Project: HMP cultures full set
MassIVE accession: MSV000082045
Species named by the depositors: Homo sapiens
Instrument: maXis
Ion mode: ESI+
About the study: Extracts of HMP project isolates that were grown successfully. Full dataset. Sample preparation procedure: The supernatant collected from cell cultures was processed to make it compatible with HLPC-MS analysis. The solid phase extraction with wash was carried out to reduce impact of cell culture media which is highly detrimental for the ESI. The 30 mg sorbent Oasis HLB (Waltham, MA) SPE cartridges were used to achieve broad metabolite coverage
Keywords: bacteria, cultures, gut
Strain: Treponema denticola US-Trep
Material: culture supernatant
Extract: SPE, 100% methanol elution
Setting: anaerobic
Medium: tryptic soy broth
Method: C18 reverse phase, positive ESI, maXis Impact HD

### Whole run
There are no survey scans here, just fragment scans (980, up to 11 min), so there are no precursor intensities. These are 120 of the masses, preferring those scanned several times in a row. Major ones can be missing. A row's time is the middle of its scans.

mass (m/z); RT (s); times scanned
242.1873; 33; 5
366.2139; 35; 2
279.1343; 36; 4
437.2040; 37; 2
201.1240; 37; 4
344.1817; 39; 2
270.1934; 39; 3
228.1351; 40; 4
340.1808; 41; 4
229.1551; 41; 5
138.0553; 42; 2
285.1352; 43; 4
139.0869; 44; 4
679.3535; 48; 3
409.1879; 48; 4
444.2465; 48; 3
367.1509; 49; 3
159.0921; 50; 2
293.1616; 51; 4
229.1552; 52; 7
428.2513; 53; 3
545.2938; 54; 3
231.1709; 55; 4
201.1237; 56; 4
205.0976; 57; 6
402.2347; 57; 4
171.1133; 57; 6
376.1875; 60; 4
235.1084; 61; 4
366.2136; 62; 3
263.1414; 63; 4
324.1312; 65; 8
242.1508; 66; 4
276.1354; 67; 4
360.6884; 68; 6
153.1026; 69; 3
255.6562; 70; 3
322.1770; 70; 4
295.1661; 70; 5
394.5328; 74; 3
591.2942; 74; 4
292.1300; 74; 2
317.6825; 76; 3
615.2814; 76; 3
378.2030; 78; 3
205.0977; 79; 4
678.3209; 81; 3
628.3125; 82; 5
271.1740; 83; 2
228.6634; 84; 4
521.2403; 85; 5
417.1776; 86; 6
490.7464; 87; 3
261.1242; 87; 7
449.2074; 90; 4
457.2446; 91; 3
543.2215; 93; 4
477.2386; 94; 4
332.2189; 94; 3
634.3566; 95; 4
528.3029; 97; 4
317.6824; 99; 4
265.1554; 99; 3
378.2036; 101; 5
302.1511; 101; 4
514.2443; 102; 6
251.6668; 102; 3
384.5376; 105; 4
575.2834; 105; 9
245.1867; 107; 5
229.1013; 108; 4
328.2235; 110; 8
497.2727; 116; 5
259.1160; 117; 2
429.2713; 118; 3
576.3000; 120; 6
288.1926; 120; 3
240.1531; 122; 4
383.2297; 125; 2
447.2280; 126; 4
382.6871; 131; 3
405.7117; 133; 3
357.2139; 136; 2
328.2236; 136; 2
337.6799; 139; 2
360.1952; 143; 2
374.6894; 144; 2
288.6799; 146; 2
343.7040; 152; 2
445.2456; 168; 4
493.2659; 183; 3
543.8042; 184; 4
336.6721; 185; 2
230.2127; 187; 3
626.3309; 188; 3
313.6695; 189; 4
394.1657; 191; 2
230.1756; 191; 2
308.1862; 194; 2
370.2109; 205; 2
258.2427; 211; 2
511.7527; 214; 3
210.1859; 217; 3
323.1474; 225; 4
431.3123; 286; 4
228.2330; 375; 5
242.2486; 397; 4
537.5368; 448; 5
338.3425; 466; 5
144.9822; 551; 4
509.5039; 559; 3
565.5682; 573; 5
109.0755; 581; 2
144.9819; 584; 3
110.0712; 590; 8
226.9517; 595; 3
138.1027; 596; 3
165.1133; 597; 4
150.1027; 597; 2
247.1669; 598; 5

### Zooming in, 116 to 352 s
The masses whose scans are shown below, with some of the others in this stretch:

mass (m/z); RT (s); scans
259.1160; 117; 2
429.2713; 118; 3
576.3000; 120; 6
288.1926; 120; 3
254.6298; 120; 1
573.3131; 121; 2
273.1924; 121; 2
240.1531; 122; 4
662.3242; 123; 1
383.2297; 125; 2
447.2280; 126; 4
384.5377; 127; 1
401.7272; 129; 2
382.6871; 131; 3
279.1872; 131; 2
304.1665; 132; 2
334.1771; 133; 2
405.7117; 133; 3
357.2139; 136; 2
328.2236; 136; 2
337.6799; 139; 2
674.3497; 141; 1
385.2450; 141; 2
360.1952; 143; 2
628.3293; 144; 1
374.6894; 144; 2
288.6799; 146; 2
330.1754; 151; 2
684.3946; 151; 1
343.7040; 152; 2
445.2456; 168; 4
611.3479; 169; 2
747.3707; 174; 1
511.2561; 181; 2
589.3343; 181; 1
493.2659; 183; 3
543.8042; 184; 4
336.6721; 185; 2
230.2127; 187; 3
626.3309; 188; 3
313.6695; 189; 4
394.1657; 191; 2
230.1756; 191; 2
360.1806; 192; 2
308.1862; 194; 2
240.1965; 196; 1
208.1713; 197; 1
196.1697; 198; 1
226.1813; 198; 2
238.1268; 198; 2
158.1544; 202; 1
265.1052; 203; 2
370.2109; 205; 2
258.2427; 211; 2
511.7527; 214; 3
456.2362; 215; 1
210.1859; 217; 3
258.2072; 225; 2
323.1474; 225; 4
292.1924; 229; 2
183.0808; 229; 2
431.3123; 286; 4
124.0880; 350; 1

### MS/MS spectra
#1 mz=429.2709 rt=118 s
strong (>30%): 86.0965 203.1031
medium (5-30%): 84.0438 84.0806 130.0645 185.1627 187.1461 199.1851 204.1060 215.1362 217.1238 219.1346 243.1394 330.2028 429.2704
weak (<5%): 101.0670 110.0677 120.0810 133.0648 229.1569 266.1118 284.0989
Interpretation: Tentative composition C20H37N4O6+. Estimated probability 0.63.
Assigned peaks:
- 429.2704: precursor
- 330.2028: C15H28N3O5+ (C5H9NO lost)
- 229.1569: C11H21N2O3+
- 219.1346: C9H19N2O4+
- 217.1238: C14H17O2+
- 203.1031: C8H15N2O4+
- 133.0648: C9H9O+
- 130.0645: C9H8N+
- 86.0965: C5H12N+
- 84.0806: C5H10N+
- 84.0438: C4H6NO+

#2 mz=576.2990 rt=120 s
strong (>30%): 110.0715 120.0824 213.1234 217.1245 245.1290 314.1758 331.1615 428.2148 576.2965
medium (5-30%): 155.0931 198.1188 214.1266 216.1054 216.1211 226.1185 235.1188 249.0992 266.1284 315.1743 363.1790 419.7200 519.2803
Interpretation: Tentative composition C28H42N5O8+. A better scan would help confirm this. Estimated probability 0.67.
Assigned peaks:
- 519.2803: C26H39N4O7+ (C2H3NO lost)
- 428.2148: C18H30N5O7+
- 331.1615: C13H23N4O6+
- 315.1743: C23H23O+
- 314.1758: C19H24NO3+
- 266.1284: C16H16N3O+
- 245.1290: C14H17N2O2+
- 226.1185: C10H16N3O3+
- 217.1245: C14H17O2+
- 213.1234: C10H17N2O3+
- 155.0931: C6H11N4O+
- 110.0715: C5H8N3+

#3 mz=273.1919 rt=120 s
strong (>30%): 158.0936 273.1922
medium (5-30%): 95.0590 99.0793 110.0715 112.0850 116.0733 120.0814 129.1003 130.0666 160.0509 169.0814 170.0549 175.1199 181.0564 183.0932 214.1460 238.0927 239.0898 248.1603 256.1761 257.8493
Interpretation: Likely formula C12H24N4O3 ([M+H]+, ion C12H25N4O3+).

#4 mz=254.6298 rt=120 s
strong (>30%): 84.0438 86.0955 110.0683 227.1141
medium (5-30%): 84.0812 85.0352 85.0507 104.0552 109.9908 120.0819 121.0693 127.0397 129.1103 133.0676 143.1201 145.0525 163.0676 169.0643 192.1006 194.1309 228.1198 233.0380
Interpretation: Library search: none. Formula: undetermined.

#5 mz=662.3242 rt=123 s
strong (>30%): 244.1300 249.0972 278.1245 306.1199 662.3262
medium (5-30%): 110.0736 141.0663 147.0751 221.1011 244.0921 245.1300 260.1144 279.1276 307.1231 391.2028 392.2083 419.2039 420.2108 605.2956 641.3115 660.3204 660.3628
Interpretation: Likely formula C29H43N9O9 ([M+H]+, ion C29H44N9O9+). A better scan would help confirm this. Estimated probability 0.70.
Assigned peaks:
- 605.2956: C28H41N6O9+ (CH3N3 lost)
- 245.1300: C14H17N2O2+
- 141.0663: C6H9N2O2+

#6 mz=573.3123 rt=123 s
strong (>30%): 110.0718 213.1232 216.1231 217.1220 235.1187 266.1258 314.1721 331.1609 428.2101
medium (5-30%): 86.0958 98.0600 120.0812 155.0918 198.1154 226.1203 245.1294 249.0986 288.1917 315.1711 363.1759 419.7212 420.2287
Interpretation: Likely formula C26H44N4O10 ([M+H]+, ion C26H45N4O10+). A better scan would help confirm this. Estimated probability 0.83.
Assigned peaks:
- 428.2101: C24H30NO6+
- 420.2287: C22H32N2O6+•
- 315.1711: C18H23N2O3+
- 314.1721: C14H24N3O5+
- 288.1917: C13H26N3O4+
- 266.1258: C10H20NO7+
- 245.1294: C14H17N2O2+
- 226.1203: C10H16N3O3+
- 217.1220: C14H17O2+
- 216.1231: C10H18NO4+
- 213.1232: C10H17N2O3+
- 198.1154: C13H14N2+•
- 110.0718: C5H8N3+
- 98.0600: C5H8NO+
- 86.0958: C5H12N+

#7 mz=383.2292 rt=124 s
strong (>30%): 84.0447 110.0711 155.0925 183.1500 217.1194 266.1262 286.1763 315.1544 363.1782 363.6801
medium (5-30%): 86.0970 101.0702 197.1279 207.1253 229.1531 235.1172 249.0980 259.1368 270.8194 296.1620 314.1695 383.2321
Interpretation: Likely formula C18H30N4O5 ([M+H]+, ion C18H31N4O5+). Estimated probability 0.93. Likely class: Polypeptides. A better scan would help confirm this.
Assigned peaks:
- 383.2321: precursor
- 314.1695: C14H24N3O5+ (C4H7N lost)
- 296.1620: C14H22N3O4+ (C4H9NO lost)
- 286.1763: C13H24N3O4+ (C5H7NO lost)
- 266.1262: C13H18N2O4+•
- 217.1194: C9H17N2O4+
- 207.1253: C10H15N4O+
- 197.1279: C10H17N2O2+
- 183.1500: C10H19N2O+
- 155.0925: C6H11N4O+
- 110.0711: C5H8N3+
- 101.0702: C4H9N2O+
- 86.0970: C5H12N+
- 84.0447: C4H6NO+
Structure candidates for C18H30N4O5 [M+H]+, most likely first:
- CC(C)CC(NC(=O)C1CCCN1C(=O)CNC(=O)C1CCCN1)C(=O)O (in silico): 0.07
- CCC(C)C(NC(=O)C1CCCN1C(=O)CNC(=O)C1CCCN1)C(=O)O (in silico): 0.07
- not listed: 0.86

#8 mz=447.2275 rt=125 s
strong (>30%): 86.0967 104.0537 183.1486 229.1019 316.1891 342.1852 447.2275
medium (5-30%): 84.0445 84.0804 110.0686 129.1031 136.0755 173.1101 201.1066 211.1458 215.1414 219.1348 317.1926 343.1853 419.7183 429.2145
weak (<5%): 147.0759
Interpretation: Likely formula C19H34N4O6S ([M+H]+, ion C19H35N4O6S+). Estimated probability 0.97.
Assigned peaks:
- 447.2275: precursor
- 429.2145: C19H33N4O5S+ (H2O lost)
- 343.1853: C16H27N2O6+
- 342.1852: C16H28N3O3S+
- 219.1348: C9H19N2O4+
- 211.1458: C11H19N2O2+
- 201.1066: C9H17N2OS+
- 183.1486: C10H19N2O+
- 173.1101: C8H17N2S+
- 147.0759: C5H11N2O3+
- 136.0755: C8H10NO+
- 129.1031: C6H13N2O+
- 104.0537: C4H10NS+
- 86.0967: C5H12N+
- 84.0804: C5H10N+
- 84.0445: C4H6NO+
Structure candidates for C19H34N4O6S [M+H]+, most likely first:
- CSCCC(N)C(=O)N1CCCC1C(=O)NC(CC(C)C)C(=O)NC(CO)C(=O)O (in silico): 0.08
- CCC(C)C(NC(=O)C1CCCN1C(=O)C(N)CCSC)C(=O)NC(CO)C(=O)O (in silico): 0.07
- not listed: 0.85

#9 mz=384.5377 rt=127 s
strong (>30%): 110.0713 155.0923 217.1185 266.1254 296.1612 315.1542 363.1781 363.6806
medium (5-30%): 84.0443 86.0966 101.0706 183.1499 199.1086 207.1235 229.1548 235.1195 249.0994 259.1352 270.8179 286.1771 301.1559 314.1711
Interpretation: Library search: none. Formula: undetermined. Fragments with one fitting formula: 101.0706 C4H9N2O+, 86.0966 C5H12N+, 84.0443 C4H6NO+. Commonly read as 86.0966 (leucine or isoleucine immonium), 84.0443 (glutamate or glutamine fragment), though other structures fit.

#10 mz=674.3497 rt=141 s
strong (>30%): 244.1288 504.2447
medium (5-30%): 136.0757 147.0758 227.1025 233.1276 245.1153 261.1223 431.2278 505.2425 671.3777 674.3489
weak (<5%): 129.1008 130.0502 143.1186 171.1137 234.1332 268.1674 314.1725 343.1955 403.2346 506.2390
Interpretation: Likely formula C32H47N7O9 ([M+H]+, ion C32H48N7O9+). Estimated probability 0.96.
Assigned peaks:
- 674.3489: precursor
- 244.1288: C10H18N3O4+
- 227.1025: C10H15N2O4+
- 136.0757: C8H10NO+
- 130.0502: C5H8NO3+
Structure candidates for C32H47N7O9 [M+H]+, most likely first:
- CC(N)C(=O)NC(C(=O)N1CCCC1C(=O)NC(Cc1ccc(O)cc1)C(=O)N1CCCC1C(=O)NC(CCC(N)=O)C(=O)O)C(C)C: 0.51
- not listed: 0.49

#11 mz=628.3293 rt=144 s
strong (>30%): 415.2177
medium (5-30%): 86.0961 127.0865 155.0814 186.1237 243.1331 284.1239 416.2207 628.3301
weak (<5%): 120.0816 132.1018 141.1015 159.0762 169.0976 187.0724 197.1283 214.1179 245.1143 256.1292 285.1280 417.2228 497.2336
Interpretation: Likely formula C27H45N7O10 ([M+H]+, ion C27H46N7O10+). Estimated probability 0.98.
Assigned peaks:
- 628.3301: precursor
- 284.1239: C12H18N3O5+
- 197.1283: C10H17N2O2+
- 186.1237: C8H16N3O2+
- 155.0814: C7H11N2O2+
- 127.0865: C6H11N2O+
- 86.0961: C5H12N+
Structure candidates for C27H45N7O10 [M+H]+, most likely first:
- CCC(C)C(NC(=O)C(CCC(=O)O)NC(=O)CNC(=O)C1CCCN1C(=O)C(NC(=O)C(N)CC(N)=O)C(C)C)C(=O)O (in silico): 0.08
- CC(C)CC(NC(=O)C(CCC(=O)O)NC(=O)CNC(=O)C1CCCN1C(=O)C(NC(=O)C(N)CC(N)=O)C(C)C)C(=O)O (in silico): 0.03
- not listed: 0.89

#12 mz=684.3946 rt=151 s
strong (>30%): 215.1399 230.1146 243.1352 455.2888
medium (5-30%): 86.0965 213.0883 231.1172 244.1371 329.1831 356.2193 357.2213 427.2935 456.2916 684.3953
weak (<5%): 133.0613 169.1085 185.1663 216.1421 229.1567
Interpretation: Likely formula C31H53N7O10 ([M+H]+, ion C31H54N7O10+). Estimated probability 0.93. Likely class: Carboxylic acids and derivatives.
Assigned peaks:
- 684.3953: precursor
- 215.1399: C10H19N2O3+
- 86.0965: C5H12N+

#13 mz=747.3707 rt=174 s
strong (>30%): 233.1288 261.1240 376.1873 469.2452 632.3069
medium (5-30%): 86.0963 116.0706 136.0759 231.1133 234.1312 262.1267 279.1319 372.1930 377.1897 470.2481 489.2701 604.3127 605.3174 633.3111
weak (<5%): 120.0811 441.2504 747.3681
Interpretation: Likely formula C39H50N6O9 ([M+H]+, ion C39H51N6O9+). Estimated probability 0.97. Likely class: Polypeptides.
Assigned peaks:
- 747.3681: precursor
- 632.3069: C34H42N5O7+
- 604.3127: C33H42N5O6+
- 376.1873: C19H26N3O5+
- 372.1930: C20H26N3O4+
- 261.1240: C14H17N2O3+
- 233.1288: C13H17N2O2+
- 231.1133: C13H15N2O2+
- 136.0759: C8H10NO+
- 116.0706: C5H10NO2+
- 86.0963: C5H12N+
Structure candidates for C39H50N6O9 [M+H]+, most likely first:
- CC(C)CC(NC(=O)C(Cc1ccccc1)NC(=O)C1CCC(=O)N1)C(=O)N1CCCC1C(=O)NC(Cc1ccc(O)cc1)C(=O)N1CCCC1C(=O)O (in silico): 0.18
- not listed: 0.82

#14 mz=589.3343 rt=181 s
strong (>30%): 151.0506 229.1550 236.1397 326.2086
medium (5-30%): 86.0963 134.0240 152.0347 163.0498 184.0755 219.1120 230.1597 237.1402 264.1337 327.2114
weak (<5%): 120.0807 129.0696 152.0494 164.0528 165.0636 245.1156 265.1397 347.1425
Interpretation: Likely formula C29H44N6O7 ([M+H]+, ion C29H45N6O7+). Estimated probability 0.94.
Assigned peaks:
- 326.2086: C16H28N3O4+
- 236.1397: C12H18N3O2+
- 229.1550: C11H21N2O3+
- 184.0755: C12H10NO+
- 163.0498: C8H7N2O2+
- 152.0494: C11H6N+
- 152.0347: C7H6NO3+
- 151.0506: C7H7N2O2+
- 134.0240: C7H4NO2+
- 86.0963: C5H12N+

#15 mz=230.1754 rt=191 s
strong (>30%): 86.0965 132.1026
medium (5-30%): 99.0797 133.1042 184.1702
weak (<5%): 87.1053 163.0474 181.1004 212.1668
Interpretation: Likely formula C12H23NO3 ([M+H]+, ion C12H24NO3+). Estimated probability 0.99. Likely class: Carboxylic acids and derivatives.
Assigned peaks:
- 184.1702: C11H22NO+ (CH2O2 lost)
- 132.1026: C6H14NO2+ (C6H10O lost)
- 99.0797: C6H11O+
- 86.0965: C5H12N+

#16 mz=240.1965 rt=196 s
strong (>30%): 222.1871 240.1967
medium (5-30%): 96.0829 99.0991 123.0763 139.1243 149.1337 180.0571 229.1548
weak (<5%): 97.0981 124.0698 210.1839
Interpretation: Tentative composition C14H26NO2+.

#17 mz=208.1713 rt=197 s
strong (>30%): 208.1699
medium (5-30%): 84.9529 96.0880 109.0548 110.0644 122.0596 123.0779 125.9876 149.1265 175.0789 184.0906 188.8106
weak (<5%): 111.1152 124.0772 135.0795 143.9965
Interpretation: Tentative composition C13H22NO+. A better scan would help confirm this.

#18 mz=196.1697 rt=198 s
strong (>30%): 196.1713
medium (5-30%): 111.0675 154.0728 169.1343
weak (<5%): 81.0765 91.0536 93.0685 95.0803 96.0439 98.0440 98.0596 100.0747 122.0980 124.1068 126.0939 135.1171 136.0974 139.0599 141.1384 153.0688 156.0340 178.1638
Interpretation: Tentative composition C12H22NO+.

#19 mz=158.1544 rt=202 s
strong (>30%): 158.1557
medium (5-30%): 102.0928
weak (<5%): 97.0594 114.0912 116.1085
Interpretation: Likely formula C9H19NO ([M+H]+, ion C9H20NO+). Estimated probability 0.93.
Assigned peaks:
- 158.1557: precursor
- 116.1085: C6H14NO+ (C3H6 lost)
- 114.0912: C6H12NO+ (C3H8 lost)
- 102.0928: C5H12NO+ (C4H8 lost)
Structure candidates for C9H19NO [M+H]+, most likely first:
- N,N,5-trimethylhexanamide, CC(C)CCCC(=O)N(C)C: 0.10
- not listed: 0.90

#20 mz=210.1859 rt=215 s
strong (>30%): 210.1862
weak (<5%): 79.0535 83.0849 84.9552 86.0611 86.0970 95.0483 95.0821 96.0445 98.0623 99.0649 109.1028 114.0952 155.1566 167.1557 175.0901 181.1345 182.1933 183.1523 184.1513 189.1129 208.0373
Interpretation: Tentative composition C13H24NO+.

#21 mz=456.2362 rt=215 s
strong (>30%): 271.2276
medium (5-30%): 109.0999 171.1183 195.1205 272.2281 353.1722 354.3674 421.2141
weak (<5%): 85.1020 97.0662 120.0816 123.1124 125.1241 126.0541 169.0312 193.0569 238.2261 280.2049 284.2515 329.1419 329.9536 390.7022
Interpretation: Tentative composition C19H39NO9P+. Estimated probability 0.66.
Assigned peaks:
- 353.1722: C15H30O7P+
- 271.2276: C16H31O3+
- 171.1183: C13H15+
- 126.0541: C6H8NO2+
- 85.1020: C6H13+

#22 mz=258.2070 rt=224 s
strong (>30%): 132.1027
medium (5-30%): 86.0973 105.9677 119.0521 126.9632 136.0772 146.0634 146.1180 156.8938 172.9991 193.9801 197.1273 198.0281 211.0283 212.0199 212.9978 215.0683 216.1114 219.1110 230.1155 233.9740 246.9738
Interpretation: Likely formula C14H27NO3 ([M+H]+, ion C14H28NO3+). Estimated probability 0.95. Likely class: Carboxylic acids and derivatives.
Assigned peaks:
- 146.1180: C7H16NO2+
- 136.0772: C8H10NO+
- 132.1027: C6H14NO2+
- 86.0973: C5H12N+
Structure candidates for C14H27NO3 [M+H]+, most likely first:
- Leu-C8:0, CCCCCCCC(=O)NC(CC(C)C)C(=O)O: 0.38
- 3-methyl-2-(octanoylamino)pentanoic acid, CCCCCCCC(=O)NC(C(=O)O)C(C)CC (in silico): 0.03
- not listed: 0.59

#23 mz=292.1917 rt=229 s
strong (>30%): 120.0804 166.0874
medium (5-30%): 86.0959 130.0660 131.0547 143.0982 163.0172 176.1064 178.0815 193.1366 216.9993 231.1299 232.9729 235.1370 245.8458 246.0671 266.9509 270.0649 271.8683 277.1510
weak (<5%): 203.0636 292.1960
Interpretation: Tentatively Phe-C8:0, CCCCCCCC(=O)NC(Cc1ccccc1)C(=O)O or a related isomer (C17H25NO3, [M+H]+). Estimated probability 0.53. Likely class: Carboxylic acids and derivatives.
Assigned peaks:
- 176.1064: C11H14NO+
- 166.0874: C9H12NO2+
- 130.0660: C9H8N+
- 86.0959: C5H12N+
Structure candidates for C17H25NO3 [M+H]+, most likely first:
- Phe-C8:0, CCCCCCCC(=O)NC(Cc1ccccc1)C(=O)O: 0.44
- not listed: 0.56

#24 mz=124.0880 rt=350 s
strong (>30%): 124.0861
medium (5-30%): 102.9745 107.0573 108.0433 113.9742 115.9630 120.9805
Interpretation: Tentative composition C6H10N3+. A better scan would help confirm this.

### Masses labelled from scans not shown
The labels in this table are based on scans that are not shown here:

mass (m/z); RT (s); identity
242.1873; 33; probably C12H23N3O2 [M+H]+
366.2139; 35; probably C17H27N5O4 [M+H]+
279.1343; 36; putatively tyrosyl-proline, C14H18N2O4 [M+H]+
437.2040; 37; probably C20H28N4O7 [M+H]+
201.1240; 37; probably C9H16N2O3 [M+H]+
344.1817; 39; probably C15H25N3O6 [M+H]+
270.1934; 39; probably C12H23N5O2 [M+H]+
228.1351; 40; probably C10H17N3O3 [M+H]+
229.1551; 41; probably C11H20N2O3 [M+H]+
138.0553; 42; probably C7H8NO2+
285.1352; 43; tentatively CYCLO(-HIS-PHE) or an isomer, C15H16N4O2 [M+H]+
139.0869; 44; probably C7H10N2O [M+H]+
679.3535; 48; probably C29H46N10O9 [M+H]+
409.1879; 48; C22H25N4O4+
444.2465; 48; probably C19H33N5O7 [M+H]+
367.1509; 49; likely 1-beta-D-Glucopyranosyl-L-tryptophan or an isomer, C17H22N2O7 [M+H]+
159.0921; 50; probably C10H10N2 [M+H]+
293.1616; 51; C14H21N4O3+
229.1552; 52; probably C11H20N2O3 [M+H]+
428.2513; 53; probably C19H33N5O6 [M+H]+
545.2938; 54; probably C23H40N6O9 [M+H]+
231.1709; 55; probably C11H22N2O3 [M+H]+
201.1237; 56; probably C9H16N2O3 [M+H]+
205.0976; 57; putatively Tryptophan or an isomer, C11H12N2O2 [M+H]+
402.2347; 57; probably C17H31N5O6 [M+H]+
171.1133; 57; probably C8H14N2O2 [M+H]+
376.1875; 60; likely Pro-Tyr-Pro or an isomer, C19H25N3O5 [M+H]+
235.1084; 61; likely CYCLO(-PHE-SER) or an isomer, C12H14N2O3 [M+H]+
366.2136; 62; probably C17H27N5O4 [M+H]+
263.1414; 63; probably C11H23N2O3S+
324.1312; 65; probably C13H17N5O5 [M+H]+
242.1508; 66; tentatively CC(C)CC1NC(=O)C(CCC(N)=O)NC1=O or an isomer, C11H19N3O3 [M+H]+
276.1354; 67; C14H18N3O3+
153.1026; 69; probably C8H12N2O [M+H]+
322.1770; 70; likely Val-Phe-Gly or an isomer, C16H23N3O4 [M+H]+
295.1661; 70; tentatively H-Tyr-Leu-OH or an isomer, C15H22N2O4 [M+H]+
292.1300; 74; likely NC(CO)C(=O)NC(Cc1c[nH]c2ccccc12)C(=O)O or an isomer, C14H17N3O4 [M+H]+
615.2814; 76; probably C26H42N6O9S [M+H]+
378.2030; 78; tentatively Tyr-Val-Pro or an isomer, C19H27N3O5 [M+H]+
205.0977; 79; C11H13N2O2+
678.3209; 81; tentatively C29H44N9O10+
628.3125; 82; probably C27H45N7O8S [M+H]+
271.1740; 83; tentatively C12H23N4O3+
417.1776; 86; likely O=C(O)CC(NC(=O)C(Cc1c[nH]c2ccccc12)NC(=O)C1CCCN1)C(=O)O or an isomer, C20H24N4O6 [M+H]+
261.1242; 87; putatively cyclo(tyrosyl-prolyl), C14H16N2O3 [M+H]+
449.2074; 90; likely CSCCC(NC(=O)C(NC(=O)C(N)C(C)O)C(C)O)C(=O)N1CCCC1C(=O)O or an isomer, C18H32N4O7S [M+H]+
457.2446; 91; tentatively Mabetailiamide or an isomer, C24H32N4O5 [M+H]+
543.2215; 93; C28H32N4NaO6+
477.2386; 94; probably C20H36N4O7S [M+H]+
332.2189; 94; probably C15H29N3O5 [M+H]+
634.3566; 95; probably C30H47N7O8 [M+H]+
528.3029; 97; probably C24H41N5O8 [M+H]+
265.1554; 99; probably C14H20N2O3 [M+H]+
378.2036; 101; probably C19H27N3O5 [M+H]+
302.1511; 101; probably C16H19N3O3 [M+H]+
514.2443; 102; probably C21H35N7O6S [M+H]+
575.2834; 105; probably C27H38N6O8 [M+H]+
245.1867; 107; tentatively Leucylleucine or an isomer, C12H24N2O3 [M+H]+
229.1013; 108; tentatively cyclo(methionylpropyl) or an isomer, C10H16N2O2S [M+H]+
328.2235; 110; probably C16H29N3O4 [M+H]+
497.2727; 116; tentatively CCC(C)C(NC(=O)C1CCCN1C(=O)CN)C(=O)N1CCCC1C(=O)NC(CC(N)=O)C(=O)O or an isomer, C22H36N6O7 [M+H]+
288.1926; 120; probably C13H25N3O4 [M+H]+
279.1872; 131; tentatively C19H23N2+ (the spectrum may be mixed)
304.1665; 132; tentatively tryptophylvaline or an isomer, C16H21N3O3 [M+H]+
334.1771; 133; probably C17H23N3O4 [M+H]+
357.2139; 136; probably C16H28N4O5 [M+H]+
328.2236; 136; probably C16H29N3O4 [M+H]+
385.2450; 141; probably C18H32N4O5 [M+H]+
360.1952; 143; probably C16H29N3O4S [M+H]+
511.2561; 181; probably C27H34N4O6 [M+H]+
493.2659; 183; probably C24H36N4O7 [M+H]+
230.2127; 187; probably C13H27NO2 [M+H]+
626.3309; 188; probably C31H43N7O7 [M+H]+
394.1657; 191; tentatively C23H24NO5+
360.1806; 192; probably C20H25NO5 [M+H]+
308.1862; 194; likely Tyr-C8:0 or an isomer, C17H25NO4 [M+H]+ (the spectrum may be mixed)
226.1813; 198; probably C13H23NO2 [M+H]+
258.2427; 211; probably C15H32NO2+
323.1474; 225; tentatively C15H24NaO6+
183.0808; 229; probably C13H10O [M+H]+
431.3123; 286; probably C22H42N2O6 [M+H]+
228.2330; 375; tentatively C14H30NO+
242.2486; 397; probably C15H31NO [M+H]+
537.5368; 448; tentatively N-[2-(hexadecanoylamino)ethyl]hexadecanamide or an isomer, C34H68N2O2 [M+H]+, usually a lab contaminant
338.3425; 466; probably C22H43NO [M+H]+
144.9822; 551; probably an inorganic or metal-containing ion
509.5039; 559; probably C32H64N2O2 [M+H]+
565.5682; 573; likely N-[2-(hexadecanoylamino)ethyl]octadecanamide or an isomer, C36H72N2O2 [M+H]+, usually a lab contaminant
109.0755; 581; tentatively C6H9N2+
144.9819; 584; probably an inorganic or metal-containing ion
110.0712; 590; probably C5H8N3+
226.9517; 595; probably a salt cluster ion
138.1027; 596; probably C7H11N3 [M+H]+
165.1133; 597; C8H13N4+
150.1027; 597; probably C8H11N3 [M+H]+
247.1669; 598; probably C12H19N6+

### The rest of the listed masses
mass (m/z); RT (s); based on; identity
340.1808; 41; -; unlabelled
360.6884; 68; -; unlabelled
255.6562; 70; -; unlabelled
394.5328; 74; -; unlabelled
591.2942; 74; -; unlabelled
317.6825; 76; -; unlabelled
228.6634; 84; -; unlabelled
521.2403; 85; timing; probably [2M+H]+ of the molecule that gives 261.1242 (putatively cyclo(tyrosyl-prolyl))
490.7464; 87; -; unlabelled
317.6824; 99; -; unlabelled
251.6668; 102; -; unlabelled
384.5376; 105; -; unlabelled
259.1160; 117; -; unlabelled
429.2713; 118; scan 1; tentatively C20H37N4O6+
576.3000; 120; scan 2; tentatively C28H42N5O8+
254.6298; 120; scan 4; unlabelled
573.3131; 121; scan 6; probably C26H44N4O10 [M+H]+
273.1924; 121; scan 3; probably C12H24N4O3 [M+H]+
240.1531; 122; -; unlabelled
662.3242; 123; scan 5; probably C29H43N9O9 [M+H]+
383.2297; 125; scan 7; probably C18H30N4O5 [M+H]+
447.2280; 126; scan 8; probably C19H34N4O6S [M+H]+
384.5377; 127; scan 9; unlabelled
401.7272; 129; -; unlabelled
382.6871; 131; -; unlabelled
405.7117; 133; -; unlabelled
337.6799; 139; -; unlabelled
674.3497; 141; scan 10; probably C32H47N7O9 [M+H]+
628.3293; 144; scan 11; probably C27H45N7O10 [M+H]+
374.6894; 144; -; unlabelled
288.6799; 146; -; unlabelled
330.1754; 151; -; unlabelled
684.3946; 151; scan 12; probably C31H53N7O10 [M+H]+
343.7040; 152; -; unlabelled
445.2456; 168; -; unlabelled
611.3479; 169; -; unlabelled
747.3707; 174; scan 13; probably C39H50N6O9 [M+H]+
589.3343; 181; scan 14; probably C29H44N6O7 [M+H]+
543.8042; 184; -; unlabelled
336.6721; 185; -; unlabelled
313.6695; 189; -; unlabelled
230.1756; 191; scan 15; probably C12H23NO3 [M+H]+
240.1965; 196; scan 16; tentatively C14H26NO2+
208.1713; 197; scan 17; tentatively C13H22NO+
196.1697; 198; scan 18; tentatively C12H22NO+
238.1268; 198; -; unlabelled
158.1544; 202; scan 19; probably C9H19NO [M+H]+
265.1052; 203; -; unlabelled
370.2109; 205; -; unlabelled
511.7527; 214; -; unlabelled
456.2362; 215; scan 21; tentatively C19H39NO9P+
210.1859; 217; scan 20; tentatively C13H24NO+
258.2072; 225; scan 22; probably C14H27NO3 [M+H]+
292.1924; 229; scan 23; tentatively Phe-C8:0 or an isomer, C17H25NO3 [M+H]+
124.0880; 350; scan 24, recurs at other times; tentatively C6H10N3+ (perhaps background, or a peak's tail)

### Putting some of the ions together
- At 87 s, 2 masses probably come from one molecule, putatively cyclo(tyrosyl-prolyl) (C14H16N2O3): 261.1242 [M+H]+ and 521.2403 [2M+H]+.